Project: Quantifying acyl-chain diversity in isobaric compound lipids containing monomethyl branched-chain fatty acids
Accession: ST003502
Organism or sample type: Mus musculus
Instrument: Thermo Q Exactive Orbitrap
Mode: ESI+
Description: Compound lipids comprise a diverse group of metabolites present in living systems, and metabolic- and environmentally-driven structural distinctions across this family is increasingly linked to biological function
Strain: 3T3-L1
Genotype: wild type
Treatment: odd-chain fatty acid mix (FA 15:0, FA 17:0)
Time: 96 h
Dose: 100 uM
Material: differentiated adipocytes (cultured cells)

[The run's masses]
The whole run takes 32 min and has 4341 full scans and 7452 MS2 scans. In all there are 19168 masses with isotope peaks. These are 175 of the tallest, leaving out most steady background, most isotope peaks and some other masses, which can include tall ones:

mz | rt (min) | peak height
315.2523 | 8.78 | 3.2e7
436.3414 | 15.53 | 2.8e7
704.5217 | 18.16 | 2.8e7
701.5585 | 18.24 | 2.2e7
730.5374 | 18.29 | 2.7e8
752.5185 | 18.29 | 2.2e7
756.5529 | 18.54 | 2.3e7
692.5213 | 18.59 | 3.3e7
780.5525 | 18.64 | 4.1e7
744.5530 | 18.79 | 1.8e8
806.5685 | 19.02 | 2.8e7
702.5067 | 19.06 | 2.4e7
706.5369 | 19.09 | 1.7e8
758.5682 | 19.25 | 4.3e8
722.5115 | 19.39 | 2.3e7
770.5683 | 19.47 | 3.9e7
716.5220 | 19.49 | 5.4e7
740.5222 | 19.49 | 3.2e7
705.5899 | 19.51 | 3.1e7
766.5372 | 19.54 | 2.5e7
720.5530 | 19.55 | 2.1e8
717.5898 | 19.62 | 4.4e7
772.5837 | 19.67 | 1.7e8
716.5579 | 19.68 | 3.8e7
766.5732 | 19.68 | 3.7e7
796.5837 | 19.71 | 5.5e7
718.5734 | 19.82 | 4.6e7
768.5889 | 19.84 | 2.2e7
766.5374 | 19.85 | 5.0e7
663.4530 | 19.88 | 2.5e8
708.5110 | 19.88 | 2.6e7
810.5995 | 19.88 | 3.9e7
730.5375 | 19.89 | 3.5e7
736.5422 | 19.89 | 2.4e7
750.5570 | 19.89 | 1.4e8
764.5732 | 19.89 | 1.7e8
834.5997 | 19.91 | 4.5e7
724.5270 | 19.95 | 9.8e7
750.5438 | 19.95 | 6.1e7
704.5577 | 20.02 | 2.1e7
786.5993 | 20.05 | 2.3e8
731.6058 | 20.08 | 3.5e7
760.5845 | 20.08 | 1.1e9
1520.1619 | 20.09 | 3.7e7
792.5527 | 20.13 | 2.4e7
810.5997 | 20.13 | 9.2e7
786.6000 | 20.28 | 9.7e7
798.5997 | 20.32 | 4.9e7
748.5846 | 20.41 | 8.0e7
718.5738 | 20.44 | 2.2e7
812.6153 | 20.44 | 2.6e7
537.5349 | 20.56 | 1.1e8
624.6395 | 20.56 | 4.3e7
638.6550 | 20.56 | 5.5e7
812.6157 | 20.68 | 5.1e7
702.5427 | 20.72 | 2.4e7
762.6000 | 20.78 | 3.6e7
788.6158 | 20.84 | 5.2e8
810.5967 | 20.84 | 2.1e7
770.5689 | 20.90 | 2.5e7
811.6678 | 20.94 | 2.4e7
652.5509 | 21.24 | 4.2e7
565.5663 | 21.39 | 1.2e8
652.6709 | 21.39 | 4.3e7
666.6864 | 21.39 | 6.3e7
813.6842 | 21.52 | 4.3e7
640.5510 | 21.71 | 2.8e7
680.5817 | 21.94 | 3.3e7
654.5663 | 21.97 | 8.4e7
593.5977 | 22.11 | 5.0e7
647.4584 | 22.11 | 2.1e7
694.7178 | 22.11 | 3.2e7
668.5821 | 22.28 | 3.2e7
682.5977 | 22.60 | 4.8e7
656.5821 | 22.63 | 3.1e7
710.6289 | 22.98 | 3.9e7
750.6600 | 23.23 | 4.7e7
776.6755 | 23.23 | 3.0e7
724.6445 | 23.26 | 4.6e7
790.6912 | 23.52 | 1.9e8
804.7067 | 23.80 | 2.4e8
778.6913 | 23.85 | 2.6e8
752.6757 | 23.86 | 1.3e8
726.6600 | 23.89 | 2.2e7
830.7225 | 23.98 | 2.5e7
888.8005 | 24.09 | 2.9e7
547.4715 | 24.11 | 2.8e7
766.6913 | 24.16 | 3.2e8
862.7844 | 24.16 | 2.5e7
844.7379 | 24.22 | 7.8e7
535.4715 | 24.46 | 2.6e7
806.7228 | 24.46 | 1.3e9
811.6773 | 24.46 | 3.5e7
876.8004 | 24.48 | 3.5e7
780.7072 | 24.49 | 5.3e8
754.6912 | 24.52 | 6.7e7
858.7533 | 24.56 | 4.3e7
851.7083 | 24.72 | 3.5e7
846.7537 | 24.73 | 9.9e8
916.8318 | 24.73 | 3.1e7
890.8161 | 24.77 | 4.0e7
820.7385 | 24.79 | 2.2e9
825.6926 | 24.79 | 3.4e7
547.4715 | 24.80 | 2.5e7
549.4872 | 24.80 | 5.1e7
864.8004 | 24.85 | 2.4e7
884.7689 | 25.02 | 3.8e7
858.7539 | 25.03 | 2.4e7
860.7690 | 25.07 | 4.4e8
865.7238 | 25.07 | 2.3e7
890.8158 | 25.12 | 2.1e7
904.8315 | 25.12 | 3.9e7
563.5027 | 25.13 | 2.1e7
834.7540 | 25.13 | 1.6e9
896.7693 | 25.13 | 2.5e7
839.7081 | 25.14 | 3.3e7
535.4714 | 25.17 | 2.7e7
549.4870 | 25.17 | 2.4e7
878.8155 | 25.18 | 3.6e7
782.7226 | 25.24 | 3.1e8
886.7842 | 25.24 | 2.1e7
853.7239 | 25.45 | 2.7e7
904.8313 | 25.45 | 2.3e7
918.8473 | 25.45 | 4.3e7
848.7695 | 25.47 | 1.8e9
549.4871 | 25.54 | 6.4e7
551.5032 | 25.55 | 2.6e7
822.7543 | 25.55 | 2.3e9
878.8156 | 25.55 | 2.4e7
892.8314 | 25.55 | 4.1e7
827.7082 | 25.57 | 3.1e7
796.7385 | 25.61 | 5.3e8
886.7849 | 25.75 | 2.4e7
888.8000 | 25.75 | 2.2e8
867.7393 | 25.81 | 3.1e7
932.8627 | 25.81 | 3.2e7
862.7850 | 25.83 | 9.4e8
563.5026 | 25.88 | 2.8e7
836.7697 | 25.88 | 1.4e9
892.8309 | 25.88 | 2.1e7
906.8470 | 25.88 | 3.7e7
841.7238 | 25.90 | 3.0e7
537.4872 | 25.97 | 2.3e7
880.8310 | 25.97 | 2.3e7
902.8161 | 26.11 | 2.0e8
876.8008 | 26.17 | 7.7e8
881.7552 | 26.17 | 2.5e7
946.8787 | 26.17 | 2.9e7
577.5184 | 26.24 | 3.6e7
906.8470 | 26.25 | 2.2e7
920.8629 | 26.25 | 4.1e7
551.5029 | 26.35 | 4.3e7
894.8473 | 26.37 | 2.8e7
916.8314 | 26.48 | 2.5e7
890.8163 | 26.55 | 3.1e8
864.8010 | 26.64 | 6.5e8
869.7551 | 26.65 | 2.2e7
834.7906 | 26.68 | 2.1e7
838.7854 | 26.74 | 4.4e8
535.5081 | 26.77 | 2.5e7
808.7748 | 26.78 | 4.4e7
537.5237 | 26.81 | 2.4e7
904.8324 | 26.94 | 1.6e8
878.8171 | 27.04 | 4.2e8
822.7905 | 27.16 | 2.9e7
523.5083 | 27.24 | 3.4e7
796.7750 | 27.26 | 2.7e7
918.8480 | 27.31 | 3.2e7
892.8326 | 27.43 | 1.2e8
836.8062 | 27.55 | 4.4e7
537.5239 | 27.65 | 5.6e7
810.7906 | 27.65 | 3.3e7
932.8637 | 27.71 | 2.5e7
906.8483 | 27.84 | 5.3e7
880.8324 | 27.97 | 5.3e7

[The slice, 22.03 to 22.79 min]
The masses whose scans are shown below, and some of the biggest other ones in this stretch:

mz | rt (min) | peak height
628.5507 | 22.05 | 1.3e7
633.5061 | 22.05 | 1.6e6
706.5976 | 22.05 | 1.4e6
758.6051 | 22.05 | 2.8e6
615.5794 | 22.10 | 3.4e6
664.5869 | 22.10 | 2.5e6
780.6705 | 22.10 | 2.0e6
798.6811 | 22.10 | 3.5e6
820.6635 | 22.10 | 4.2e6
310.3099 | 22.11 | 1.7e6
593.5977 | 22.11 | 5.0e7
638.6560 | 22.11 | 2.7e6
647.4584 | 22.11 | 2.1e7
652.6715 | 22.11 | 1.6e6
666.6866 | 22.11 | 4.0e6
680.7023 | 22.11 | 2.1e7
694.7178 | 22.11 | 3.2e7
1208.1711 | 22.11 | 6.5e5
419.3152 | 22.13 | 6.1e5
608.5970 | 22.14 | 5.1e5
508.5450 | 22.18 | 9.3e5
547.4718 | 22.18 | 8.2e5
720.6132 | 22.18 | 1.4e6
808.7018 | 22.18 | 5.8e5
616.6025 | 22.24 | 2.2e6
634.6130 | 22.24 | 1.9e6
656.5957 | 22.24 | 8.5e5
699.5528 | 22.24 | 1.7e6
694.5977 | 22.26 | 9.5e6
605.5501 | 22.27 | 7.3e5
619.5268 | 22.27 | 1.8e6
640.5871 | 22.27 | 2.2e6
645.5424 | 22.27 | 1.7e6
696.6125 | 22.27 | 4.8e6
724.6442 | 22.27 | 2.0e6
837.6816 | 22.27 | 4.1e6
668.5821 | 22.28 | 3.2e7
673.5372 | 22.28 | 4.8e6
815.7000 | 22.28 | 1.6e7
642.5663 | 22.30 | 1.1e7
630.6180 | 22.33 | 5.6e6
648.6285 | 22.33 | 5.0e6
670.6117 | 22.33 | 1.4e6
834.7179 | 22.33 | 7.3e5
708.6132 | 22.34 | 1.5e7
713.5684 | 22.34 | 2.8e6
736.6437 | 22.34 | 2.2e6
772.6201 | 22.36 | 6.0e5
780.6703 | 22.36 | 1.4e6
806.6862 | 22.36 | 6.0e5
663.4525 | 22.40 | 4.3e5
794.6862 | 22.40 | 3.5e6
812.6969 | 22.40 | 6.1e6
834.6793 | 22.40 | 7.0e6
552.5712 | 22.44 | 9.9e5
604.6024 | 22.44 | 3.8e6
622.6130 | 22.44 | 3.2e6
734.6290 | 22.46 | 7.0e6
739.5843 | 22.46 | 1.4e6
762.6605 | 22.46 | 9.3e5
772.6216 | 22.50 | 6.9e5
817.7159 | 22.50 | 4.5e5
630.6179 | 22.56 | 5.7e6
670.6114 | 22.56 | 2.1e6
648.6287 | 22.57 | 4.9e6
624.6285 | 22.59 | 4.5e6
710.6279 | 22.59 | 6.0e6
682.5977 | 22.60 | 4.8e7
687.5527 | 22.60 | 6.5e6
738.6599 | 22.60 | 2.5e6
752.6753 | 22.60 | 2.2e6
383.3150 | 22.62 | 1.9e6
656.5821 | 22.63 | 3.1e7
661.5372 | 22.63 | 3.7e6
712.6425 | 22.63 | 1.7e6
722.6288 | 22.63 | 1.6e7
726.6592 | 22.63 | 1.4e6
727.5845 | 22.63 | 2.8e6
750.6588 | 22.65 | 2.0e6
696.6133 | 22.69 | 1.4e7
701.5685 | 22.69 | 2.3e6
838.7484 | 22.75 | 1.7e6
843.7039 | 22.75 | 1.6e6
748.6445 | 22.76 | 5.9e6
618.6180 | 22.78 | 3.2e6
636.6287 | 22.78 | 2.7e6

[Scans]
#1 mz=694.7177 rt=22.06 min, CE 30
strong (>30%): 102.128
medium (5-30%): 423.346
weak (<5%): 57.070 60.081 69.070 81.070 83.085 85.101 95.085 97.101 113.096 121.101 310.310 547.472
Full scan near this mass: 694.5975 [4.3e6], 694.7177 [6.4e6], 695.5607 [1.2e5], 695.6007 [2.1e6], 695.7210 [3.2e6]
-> Candidate ion formulas, none certain: C44H92N3O2+, score 0.53. Under C44H92N3O2+: assigned product ions: 102.128 C6H16N+, 60.081 C3H10N+. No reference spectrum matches.

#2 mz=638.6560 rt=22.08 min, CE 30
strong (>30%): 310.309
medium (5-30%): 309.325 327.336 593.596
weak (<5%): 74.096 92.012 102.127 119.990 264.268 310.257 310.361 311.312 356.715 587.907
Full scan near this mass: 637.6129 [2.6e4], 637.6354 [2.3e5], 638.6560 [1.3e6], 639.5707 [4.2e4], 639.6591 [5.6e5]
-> Candidate ion formulas, none certain: C40H84N3O2+, score 0.52. Under C40H84N3O2+: peaks explained: 593.596 C38H77N2O2+, 327.336 C20H43N2O+, 310.309 C20H40NO+, 309.325 C20H41N2+, 102.127 C6H16N+. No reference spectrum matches.

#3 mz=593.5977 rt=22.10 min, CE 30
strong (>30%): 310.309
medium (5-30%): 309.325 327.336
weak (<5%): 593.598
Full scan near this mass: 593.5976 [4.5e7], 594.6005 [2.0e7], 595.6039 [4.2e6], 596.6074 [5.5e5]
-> [M+H]+ of C38H76N2O2; probably CCCCCCCCCCCCCCCCCC(=O)NCCNC(=O)CCCCCCCCCCCCCCCCC or a near isomer. (p = 0.75).
Peaks:
  309.325 C20H41N2+
  310.309 C20H40NO+
  327.336 C20H43N2O+
  593.598 precursor

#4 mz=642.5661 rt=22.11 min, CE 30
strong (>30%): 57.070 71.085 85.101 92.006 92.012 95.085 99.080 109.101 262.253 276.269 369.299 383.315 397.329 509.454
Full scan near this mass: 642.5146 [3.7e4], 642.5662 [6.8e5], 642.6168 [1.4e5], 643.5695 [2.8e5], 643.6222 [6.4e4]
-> The ion is C38H76NO6+. (p = 1.00). Likely class: Glycerolipids.
Peaks:
  57.070 C4H9+
  71.085 C5H11+
  85.101 C6H13+
  95.085 C7H11+
  99.080 C6H11O+
  109.101 C8H13+
  262.253 C18H32N+
  276.269 C19H34N+
  369.299 C22H41O4+
  383.315 C23H43O4+
  397.329 C24H45O4+
  509.454 C32H61O4+

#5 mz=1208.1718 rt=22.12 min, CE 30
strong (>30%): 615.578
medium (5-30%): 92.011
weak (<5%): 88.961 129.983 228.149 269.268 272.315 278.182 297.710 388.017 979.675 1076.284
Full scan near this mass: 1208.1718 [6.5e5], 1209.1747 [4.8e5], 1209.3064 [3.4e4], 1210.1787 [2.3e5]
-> Elutes with scan 3, and the two masses fit one molecule, C38H76N2O2, as [M+H]+ there and [2M+Na]+ here. That would make the ion C76H152N4NaO4+.

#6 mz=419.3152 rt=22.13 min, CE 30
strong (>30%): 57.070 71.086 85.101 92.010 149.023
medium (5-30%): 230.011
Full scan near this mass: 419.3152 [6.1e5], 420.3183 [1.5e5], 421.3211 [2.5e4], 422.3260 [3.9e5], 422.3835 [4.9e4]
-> The ion is C26H43O4+. (p = 1.00).
Peaks:
  57.070 C4H9+
  71.086 C5H11+
  85.101 C6H13+
  149.023 C8H5O3+

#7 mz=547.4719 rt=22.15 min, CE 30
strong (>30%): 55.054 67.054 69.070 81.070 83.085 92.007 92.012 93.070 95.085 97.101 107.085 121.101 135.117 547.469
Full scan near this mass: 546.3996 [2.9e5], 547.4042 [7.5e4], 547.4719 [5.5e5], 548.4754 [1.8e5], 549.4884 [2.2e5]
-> The ion is C35H63O4+. (p = 0.97). Likely class: Glycerolipids.
Peaks:
  55.054 C4H7+
  67.054 C5H7+
  69.070 C5H9+
  81.070 C6H9+
  83.085 C6H11+
  93.070 C7H9+
  95.085 C7H11+
  97.101 C7H13+
  107.085 C8H11+
  121.101 C9H13+
  135.117 C10H15+
  547.469 precursor

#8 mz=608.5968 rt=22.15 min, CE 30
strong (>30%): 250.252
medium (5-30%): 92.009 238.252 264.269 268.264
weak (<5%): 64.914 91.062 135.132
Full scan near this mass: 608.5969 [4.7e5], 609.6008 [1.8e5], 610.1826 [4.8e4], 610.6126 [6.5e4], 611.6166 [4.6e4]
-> Likely the lipid Cer 39:1;O2 (C39H77NO3, [M+H]+). (p = 0.71).
Peaks:
  238.252 C16H32N+
  250.252 C17H32N+
  264.269 C18H34N+

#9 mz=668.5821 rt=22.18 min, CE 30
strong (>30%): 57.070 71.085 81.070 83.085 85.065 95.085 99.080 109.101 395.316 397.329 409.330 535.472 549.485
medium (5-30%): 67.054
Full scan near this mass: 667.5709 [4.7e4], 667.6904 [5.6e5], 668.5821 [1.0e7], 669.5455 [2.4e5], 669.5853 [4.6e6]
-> triacylglycerol; TG 37:1; C40H74O6; [M+NH4]+.
Peaks:
  57.070 C4H9+
  67.054 C5H7+
  71.085 C5H11+
  81.070 C6H9+
  83.085 C6H11+
  85.065 C5H9O+
  95.085 C7H11+
  99.080 C6H11O+
  109.101 C8H13+
  395.316 C24H43O4+
  397.329 C24H45O4+
  409.330 C25H45O4+
  535.472 C34H63O4+
  549.485 C35H65O4+

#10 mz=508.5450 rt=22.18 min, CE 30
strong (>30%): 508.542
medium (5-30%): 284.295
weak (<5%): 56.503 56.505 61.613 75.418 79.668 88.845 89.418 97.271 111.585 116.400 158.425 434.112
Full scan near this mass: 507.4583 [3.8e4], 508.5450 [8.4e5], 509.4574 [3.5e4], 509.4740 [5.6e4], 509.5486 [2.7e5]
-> Best ion formula, uncertain: C34H70NO+. A better scan would help confirm this.

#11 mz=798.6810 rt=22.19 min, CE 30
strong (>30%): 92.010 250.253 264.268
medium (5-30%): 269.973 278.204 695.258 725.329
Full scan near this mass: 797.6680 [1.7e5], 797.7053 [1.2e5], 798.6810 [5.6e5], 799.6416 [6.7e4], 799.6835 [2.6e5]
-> HexCer 41:1;O2, C47H91NO8, [M+H]+; hexosylceramide by its class-specific fragments.
Peaks:
  250.253 C17H32N+
  264.268 C18H34N+

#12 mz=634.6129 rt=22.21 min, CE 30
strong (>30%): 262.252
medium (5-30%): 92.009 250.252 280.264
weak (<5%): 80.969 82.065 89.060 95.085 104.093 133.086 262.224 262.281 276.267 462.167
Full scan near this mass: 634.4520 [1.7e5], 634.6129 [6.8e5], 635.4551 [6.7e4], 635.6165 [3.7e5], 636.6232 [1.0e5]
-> A weak lead: Cer 41:2;O2, C41H79NO3, [M+H]+. (p = 0.65).
Peaks:
  250.252 C17H32N+
  262.252 C18H32N+

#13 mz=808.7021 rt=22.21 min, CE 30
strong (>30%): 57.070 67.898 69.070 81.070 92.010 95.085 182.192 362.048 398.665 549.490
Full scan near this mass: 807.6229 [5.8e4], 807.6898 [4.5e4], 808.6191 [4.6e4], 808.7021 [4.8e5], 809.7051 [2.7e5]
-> Best ion formula, uncertain: C49H94NO7+. (p = 0.57).
Peaks:
  57.070 C4H9+
  69.070 C5H9+
  81.070 C6H9+
  95.085 C7H11+

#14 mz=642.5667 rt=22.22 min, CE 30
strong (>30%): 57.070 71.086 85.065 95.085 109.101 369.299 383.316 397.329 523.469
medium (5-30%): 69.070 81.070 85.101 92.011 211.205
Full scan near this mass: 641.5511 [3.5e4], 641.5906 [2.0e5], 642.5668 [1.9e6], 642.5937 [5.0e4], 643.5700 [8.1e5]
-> Best ion formula, uncertain: C38H76NO6+.
Peaks:
  57.070 C4H9+
  69.070 C5H9+
  71.086 C5H11+
  81.070 C6H9+
  85.065 C5H9O+
  85.101 C6H13+
  95.085 C7H11+
  109.101 C8H13+
  211.205 C14H27O+
  369.299 C22H41O4+
  397.329 C24H45O4+
  523.469 C33H63O4+

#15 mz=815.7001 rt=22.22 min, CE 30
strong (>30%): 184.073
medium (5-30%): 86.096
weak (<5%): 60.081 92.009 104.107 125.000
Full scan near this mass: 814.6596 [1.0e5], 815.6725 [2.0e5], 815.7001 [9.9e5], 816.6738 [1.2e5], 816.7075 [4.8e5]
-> SM 42:1;O2, C47H95N2O6P, [M+H]+; sphingomyelin by its class-specific fragments.
Peaks:
  86.096 C5H12N+
  184.073 C5H15NO4P+

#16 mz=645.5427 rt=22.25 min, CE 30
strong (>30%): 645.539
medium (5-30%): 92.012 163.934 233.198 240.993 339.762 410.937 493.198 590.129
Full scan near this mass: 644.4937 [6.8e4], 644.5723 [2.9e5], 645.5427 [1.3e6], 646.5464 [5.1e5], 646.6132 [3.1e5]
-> The ion is C39H74NaO5+. Another ion of the same compound would help confirm this.

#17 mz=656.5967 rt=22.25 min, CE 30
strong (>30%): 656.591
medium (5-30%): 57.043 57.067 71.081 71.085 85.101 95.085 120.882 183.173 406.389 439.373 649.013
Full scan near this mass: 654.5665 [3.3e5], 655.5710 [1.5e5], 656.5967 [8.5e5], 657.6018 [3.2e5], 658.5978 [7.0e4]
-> Elutes with scan 12, and together they fit one molecule, C41H79NO3, as [M+H]+ there and [M+Na]+ here. The ion is then C41H79NNaO3+.

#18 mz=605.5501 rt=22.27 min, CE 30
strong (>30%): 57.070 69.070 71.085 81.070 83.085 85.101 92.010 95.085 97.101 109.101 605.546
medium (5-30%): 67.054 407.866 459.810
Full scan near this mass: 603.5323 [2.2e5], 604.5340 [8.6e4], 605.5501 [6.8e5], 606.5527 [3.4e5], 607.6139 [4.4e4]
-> Best ion formula, uncertain: C39H73O4+. A better scan would help confirm this. (p = 0.86).
Peaks:
  57.070 C4H9+
  67.054 C5H7+
  69.070 C5H9+
  71.085 C5H11+
  81.070 C6H9+
  83.085 C6H11+
  85.101 C6H13+
  95.085 C7H11+
  97.101 C7H13+
  109.101 C8H13+
  605.546 precursor

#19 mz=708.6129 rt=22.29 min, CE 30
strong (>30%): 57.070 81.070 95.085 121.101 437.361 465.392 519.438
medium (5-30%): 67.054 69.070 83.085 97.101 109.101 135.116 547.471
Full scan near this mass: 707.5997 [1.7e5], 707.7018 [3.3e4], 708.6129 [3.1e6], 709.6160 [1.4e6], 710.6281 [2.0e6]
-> [M+NH4]+ of TG 40:2, C43H78O6 (rule-based lipid annotation).
Peaks:
  57.070 C4H9+
  67.054 C5H7+
  69.070 C5H9+
  81.070 C6H9+
  83.085 C6H11+
  95.085 C7H11+
  97.101 C7H13+
  109.101 C8H13+
  121.101 C9H13+
  135.116 C10H15+
  437.361 C27H49O4+
  465.392 C29H53O4+
  519.438 C33H59O4+
  547.471 C35H63O4+

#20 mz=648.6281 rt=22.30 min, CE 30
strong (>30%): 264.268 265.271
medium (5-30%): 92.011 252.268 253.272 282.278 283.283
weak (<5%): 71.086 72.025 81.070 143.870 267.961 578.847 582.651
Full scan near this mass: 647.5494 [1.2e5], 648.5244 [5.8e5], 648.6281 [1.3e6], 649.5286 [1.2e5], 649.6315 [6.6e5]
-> Cer 18:1;O2/24:1, C42H81NO3, [M+H]+; ceramide by its class-specific fragments.
Peaks:
  252.268 C17H34N+
  264.268 C18H34N+
  282.278 C18H36NO+

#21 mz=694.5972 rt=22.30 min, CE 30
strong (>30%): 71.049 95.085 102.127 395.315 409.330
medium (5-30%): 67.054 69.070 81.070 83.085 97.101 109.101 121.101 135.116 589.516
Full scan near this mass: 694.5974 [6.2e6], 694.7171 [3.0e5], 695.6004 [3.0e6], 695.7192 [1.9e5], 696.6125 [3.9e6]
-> The ion is C42H80NO6+. (p = 0.96).
Peaks:
  67.054 C5H7+
  69.070 C5H9+
  71.049 C4H7O+
  81.070 C6H9+
  83.085 C6H11+
  95.085 C7H11+
  97.101 C7H13+
  109.101 C8H13+
  121.101 C9H13+
  135.116 C10H15+
  395.315 C24H43O4+
  409.330 C25H45O4+
  589.516 C38H69O4+

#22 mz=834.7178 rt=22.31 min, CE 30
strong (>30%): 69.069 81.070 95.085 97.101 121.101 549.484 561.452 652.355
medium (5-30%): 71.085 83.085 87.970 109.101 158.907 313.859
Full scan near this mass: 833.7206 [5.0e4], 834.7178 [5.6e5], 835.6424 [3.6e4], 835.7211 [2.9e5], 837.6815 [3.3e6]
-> Fragments with one fitting formula: 121.101 C9H13+, 109.101 C8H13+, 97.101 C7H13+, 95.085 C7H11+, 83.085 C6H11+, 81.070 C6H9+, 71.085 C5H11+, 69.069 C5H9+. No confident formula. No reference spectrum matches.

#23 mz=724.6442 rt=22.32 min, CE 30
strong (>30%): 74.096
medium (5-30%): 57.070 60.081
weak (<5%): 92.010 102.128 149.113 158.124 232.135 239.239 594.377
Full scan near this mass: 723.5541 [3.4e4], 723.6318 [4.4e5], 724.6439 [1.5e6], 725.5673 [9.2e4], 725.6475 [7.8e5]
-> Best ion formula, uncertain: C44H86NO6+. A better scan would help confirm this. (p = 0.75).
Peaks:
  57.070 C4H9+
  60.081 C3H10N+
  74.096 C4H12N+

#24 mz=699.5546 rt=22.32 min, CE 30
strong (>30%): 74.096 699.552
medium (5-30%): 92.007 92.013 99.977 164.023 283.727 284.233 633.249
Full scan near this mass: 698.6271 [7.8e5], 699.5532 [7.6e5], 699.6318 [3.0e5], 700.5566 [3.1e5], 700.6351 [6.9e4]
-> The ion is C42H76NaO6+. Another ion of the same compound would help confirm this. Some main peaks are unassigned, so the spectrum may be mixed.

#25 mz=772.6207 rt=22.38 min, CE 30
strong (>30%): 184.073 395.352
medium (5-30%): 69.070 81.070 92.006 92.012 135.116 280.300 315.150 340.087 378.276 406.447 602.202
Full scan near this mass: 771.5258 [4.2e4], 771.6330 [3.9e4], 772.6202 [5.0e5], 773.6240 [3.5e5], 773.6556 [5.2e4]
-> Best ion formula, uncertain: C44H87NO7P+. (p = 0.87).
Peaks:
  69.070 C5H9+
  81.070 C6H9+
  135.116 C10H15+
  184.073 C5H15NO4P+
  280.300 C19H38N+
  378.276 C19H41NO4P+
  395.352 C25H47O3+

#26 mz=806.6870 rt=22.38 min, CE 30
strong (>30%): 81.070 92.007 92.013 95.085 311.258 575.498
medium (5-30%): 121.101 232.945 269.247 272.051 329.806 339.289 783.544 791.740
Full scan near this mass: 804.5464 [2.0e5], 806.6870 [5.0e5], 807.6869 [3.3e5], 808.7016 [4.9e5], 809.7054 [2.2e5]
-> Fragments with one fitting formula: 121.101 C9H13+, 95.085 C7H11+, 81.070 C6H9+. No confident formula. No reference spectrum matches.

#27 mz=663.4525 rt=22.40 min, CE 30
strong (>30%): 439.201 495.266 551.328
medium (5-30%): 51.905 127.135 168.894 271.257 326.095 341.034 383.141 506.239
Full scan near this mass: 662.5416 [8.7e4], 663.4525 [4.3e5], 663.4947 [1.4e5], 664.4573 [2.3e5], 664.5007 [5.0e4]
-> [M+H]+ of C42H63O4P; probably Tris(2,4-di-tert-butylphenyl)phosphate, CC(C)(C)c1ccc(OP(=O)(Oc2ccc(C(C)(C)C)cc2C(C)(C)C)Oc2ccc(C(C)(C)C)cc2C(C)(C)C)c(C(C)(C)C)c1 or a near isomer. (p = 0.79). Likely class: Organic phosphoric acids and derivatives.
Possible structures for C42H63O4P [M+H]+ (probability):
  Tris(2,4-di-tert-butylphenyl)phosphate, CC(C)(C)c1ccc(OP(=O)(Oc2ccc(C(C)(C)C)cc2C(C)(C)C)Oc2ccc(C(C)(C)C)cc2C(C)(C)C)c(C(C)(C)C)c1 0.41
  tris(3,5-ditert-butylphenyl) phosphate, CC(C)(C)c1cc(OP(=O)(Oc2cc(C(C)(C)C)cc(C(C)(C)C)c2)Oc2cc(C(C)(C)C)cc(C(C)(C)C)c2)cc(C(C)(C)C)c1 0.03
  other 0.56
Peaks:
  383.141 C22H24O4P+
  439.201 C26H32O4P+
  495.266 C30H40O4P+
  551.328 C34H48O4P+

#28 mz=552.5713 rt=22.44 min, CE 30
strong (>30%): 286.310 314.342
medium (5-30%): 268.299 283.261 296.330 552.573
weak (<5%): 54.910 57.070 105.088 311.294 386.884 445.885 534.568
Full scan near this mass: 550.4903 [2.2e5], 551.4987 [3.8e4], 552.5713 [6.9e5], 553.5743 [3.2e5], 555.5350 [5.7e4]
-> The ion is C36H74NO2+. (p = 0.99).
Peaks:
  268.299 C18H38N+
  286.310 C18H40NO+
  296.330 C20H42N+
  311.294 C20H39O2+
  314.342 C20H44NO+
  552.573 precursor

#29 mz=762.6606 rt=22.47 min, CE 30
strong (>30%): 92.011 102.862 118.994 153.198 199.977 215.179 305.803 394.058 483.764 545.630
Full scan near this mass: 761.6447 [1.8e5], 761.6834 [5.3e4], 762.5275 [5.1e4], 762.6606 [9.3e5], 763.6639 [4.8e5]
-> Best ion formula, uncertain: C47H88NO6+.

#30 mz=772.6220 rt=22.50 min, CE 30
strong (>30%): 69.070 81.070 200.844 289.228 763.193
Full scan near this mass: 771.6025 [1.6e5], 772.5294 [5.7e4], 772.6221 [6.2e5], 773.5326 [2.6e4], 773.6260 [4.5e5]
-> The ion is C44H87NO7P+. A better scan would help confirm this. (p = 0.92).
Peaks:
  69.070 C5H9+
  81.070 C6H9+

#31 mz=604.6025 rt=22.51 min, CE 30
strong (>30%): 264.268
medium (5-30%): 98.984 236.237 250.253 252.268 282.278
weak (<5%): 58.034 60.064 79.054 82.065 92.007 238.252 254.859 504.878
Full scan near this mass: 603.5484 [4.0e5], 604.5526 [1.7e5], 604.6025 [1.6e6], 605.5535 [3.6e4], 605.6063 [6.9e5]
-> The fragments point to ceramide: Cer 18:1;O2/22:0, C40H79NO3, [M+H-H2O]+.
Peaks:
  82.065 C5H8N+
  236.237 C16H30N+
  250.253 C17H32N+
  252.268 C17H34N+
  264.268 C18H34N+
  282.278 C18H36NO+

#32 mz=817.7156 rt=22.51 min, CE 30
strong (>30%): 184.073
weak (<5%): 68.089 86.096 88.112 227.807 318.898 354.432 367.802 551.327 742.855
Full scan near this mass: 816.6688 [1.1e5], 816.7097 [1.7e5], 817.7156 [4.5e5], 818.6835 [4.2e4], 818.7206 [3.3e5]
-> Lipid: SM 42:0;O2 (C47H97N2O6P, [M+H]+).
Peaks:
  86.096 C5H12N+
  184.073 C5H15NO4P+

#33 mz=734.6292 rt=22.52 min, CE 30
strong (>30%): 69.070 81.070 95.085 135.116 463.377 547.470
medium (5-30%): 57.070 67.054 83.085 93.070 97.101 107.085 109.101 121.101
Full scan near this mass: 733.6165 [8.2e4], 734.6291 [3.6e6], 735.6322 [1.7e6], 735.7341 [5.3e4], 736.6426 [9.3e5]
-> Level 3: TG 42:3 | C45H80O6 | [M+NH4]+.
Peaks:
  57.070 C4H9+
  67.054 C5H7+
  69.070 C5H9+
  81.070 C6H9+
  83.085 C6H11+
  93.070 C7H9+
  95.085 C7H11+
  97.101 C7H13+
  107.085 C8H11+
  109.101 C8H13+
  121.101 C9H13+
  135.116 C10H15+
  463.377 C29H51O4+
  547.470 C35H63O4+

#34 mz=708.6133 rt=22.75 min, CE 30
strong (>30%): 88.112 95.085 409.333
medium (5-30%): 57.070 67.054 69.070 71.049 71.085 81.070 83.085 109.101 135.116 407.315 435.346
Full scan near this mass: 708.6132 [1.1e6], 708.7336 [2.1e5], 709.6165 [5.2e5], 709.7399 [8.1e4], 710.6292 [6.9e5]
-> The ion is C43H82NO6+. (p = 0.98).
Peaks:
  57.070 C4H9+
  67.054 C5H7+
  69.070 C5H9+
  71.049 C4H7O+
  71.085 C5H11+
  81.070 C6H9+
  83.085 C6H11+
  95.085 C7H11+
  109.101 C8H13+
  135.116 C10H15+
  407.315 C25H43O4+
  435.346 C27H47O4+

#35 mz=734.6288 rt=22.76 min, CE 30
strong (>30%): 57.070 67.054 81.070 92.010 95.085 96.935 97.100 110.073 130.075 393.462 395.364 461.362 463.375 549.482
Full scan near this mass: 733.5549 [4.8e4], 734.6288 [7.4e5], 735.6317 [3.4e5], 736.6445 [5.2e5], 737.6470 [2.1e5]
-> Likely formula C45H80O6 ([M+NH4]+, ion C45H84NO6+). (p = 0.79).
Peaks:
  57.070 C4H9+
  67.054 C5H7+
  81.070 C6H9+
  95.085 C7H11+
  97.100 C7H13+
  461.362 C29H49O4+

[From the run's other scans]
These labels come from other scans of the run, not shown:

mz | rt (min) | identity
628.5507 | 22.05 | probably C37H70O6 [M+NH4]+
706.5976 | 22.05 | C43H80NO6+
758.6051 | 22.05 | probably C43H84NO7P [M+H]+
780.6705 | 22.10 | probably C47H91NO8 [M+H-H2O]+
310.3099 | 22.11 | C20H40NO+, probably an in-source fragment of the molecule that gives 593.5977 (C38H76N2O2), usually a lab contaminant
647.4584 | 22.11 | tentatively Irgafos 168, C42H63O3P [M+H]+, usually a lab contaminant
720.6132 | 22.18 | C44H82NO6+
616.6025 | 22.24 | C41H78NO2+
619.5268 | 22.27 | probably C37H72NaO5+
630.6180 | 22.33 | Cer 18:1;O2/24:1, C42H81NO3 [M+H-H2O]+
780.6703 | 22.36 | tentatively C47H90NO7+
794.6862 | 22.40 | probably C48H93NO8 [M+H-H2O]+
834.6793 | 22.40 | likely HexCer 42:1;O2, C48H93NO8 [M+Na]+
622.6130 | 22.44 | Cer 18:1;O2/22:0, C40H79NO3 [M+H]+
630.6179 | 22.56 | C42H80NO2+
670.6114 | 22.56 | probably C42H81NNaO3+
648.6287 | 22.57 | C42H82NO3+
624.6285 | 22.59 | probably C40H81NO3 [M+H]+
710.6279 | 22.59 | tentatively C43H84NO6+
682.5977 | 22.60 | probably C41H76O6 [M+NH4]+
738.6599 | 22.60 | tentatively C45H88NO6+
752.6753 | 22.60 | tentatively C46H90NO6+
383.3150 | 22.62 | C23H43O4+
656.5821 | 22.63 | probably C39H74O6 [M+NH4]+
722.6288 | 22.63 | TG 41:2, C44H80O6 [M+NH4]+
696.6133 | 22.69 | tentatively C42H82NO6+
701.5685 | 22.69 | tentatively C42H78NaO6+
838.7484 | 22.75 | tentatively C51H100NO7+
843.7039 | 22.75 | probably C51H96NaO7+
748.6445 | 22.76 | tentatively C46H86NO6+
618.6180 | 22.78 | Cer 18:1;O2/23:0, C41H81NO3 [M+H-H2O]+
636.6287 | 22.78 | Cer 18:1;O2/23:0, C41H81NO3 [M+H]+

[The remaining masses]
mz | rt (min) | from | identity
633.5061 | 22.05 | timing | probably [M+Na]+ of the molecule that gives 628.5507 (C37H70O6)
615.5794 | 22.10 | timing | probably [M+Na]+ of the molecule that gives 593.5977 (C38H76N2O2), usually a lab contaminant
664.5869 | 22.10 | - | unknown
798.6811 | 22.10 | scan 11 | HexCer 41:1;O2, C47H91NO8 [M+H]+
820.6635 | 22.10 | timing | probably [M+Na]+ of the molecule that gives 798.6811 (HexCer 41:1;O2)
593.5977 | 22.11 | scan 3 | likely CCCCCCCCCCCCCCCCCC(=O)NCCNC(=O)CCCCCCCCCCCCCCCCC or an isomer, C38H76N2O2 [M+H]+, usually a lab contaminant
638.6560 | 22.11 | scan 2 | unknown
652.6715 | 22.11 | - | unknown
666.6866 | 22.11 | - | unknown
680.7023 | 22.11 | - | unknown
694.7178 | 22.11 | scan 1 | unknown
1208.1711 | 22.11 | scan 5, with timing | probably [2M+Na]+ of the molecule that gives 593.5977 (C38H76N2O2), usually a lab contaminant
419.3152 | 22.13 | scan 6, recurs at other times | C26H43O4+ (perhaps background, or a peak's tail)
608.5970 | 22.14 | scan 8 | likely Cer 39:1;O2, C39H77NO3 [M+H]+
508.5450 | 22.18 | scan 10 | tentatively C34H70NO+
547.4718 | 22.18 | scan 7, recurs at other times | C35H63O4+ (perhaps background, or a peak's tail)
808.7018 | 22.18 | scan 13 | tentatively C49H94NO7+
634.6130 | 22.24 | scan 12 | tentatively Cer 41:2;O2, C41H79NO3 [M+H]+
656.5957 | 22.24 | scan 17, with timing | probably [M+Na]+ of the molecule that gives 634.6130 (tentatively Cer 41:2;O2)
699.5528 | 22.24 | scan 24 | probably C42H76NaO6+ (the spectrum may be mixed)
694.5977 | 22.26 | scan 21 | C42H80NO6+
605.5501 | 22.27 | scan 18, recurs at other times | tentatively C39H73O4+ (perhaps background, or a peak's tail)
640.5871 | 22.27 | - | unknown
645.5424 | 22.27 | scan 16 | probably C39H74NaO5+
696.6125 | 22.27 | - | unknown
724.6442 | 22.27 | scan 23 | tentatively C44H86NO6+
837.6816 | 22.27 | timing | probably [M+Na]+ of the molecule that gives 815.7000 (SM 42:1;O2)
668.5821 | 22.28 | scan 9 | TG 37:1, C40H74O6 [M+NH4]+
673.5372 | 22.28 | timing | probably [M+Na]+ of the molecule that gives 668.5821 (TG 37:1)
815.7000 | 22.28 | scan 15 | SM 42:1;O2, C47H95N2O6P [M+H]+
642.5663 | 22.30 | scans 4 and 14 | C38H76NO6+
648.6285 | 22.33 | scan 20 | Cer 18:1;O2/24:1, C42H81NO3 [M+H]+
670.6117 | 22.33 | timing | probably [M+Na]+ of the molecule that gives 648.6285 (Cer 18:1;O2/24:1)
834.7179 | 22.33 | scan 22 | unknown
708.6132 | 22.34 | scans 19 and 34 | TG 40:2, C43H78O6 [M+NH4]+
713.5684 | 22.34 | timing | probably [M+Na]+ of the molecule that gives 708.6132 (TG 40:2)
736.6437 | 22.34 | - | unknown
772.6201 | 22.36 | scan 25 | tentatively C44H87NO7P+
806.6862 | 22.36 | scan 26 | unknown
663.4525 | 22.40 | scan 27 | likely Tris(2,4-di-tert-butylphenyl)phosphate or an isomer, C42H63O4P [M+H]+, usually a lab contaminant
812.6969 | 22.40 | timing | probably [M+H]+ of the molecule that gives 834.6793 (likely HexCer 42:1;O2)
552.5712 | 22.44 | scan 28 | C36H74NO2+
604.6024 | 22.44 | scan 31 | Cer 18:1;O2/22:0, C40H79NO3 [M+H-H2O]+
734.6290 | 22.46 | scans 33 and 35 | TG 42:3, C45H80O6 [M+NH4]+
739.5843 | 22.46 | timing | probably [M+Na]+ of the molecule that gives 734.6290 (TG 42:3)
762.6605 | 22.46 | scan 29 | tentatively C47H88NO6+
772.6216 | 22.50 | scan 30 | probably C44H87NO7P+
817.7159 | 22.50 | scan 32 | SM 42:0;O2, C47H97N2O6P [M+H]+
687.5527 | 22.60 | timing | probably [M+Na]+ of the molecule that gives 682.5977 (C41H76O6)
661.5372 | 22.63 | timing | probably [M+Na]+ of the molecule that gives 656.5821 (C39H74O6)
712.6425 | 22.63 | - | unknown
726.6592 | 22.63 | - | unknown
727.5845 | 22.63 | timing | probably [M+Na]+ of the molecule that gives 722.6288 (TG 41:2)
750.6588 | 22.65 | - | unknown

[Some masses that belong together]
- At 22.05 min, 2 masses probably come from one molecule, C37H70O6: 628.5507 [M+NH4]+ and 633.5061 [M+Na]+.
- At 22.10 min, 2 masses probably come from one molecule, HexCer 41:1;O2 (C47H91NO8): 798.6811 [M+H]+ and 820.6635 [M+Na]+.
- At 22.11 min, 4 masses probably come from one molecule, likely CCCCCCCCCCCCCCCCCC(=O)NCCNC(=O)CCCCCCCCCCCCCCCCC or an isomer (C38H76N2O2), usually a lab contaminant: 593.5977 [M+H]+, 615.5794 [M+Na]+, 1208.1711 [2M+Na]+ and 310.3099 fragment.
- At 22.24 min, 2 masses probably come from one molecule, tentatively Cer 41:2;O2 (C41H79NO3): 634.6130 [M+H]+ and 656.5957 [M+Na]+.
- At 22.28 min, 2 masses probably come from one molecule, TG 37:1 (C40H74O6): 668.5821 [M+NH4]+ and 673.5372 [M+Na]+.
- At 22.28 min, 2 masses probably come from one molecule, SM 42:1;O2 (C47H95N2O6P): 815.7000 [M+H]+ and 837.6816 [M+Na]+.
- At 22.33 min, 2 masses probably come from one molecule, Cer 18:1;O2/24:1 (C42H81NO3): 648.6285 [M+H]+ and 670.6117 [M+Na]+.
- At 22.34 min, 2 masses probably come from one molecule, TG 40:2 (C43H78O6): 708.6132 [M+NH4]+ and 713.5684 [M+Na]+.
- At 22.40 min, 2 masses probably come from one molecule, likely HexCer 42:1;O2 (C48H93NO8): 834.6793 [M+Na]+ and 812.6969 [M+H]+.
- At 22.46 min, 2 masses probably come from one molecule, TG 42:3 (C45H80O6): 734.6290 [M+NH4]+ and 739.5843 [M+Na]+.
- At 22.60 min, 2 masses probably come from one molecule, C41H76O6: 682.5977 [M+NH4]+ and 687.5527 [M+Na]+.
- At 22.63 min, 2 masses probably come from one molecule, TG 41:2 (C44H80O6): 722.6288 [M+NH4]+ and 727.5845 [M+Na]+.
- At 22.63 min, 2 masses probably come from one molecule, C39H74O6: 656.5821 [M+NH4]+ and 661.5372 [M+Na]+.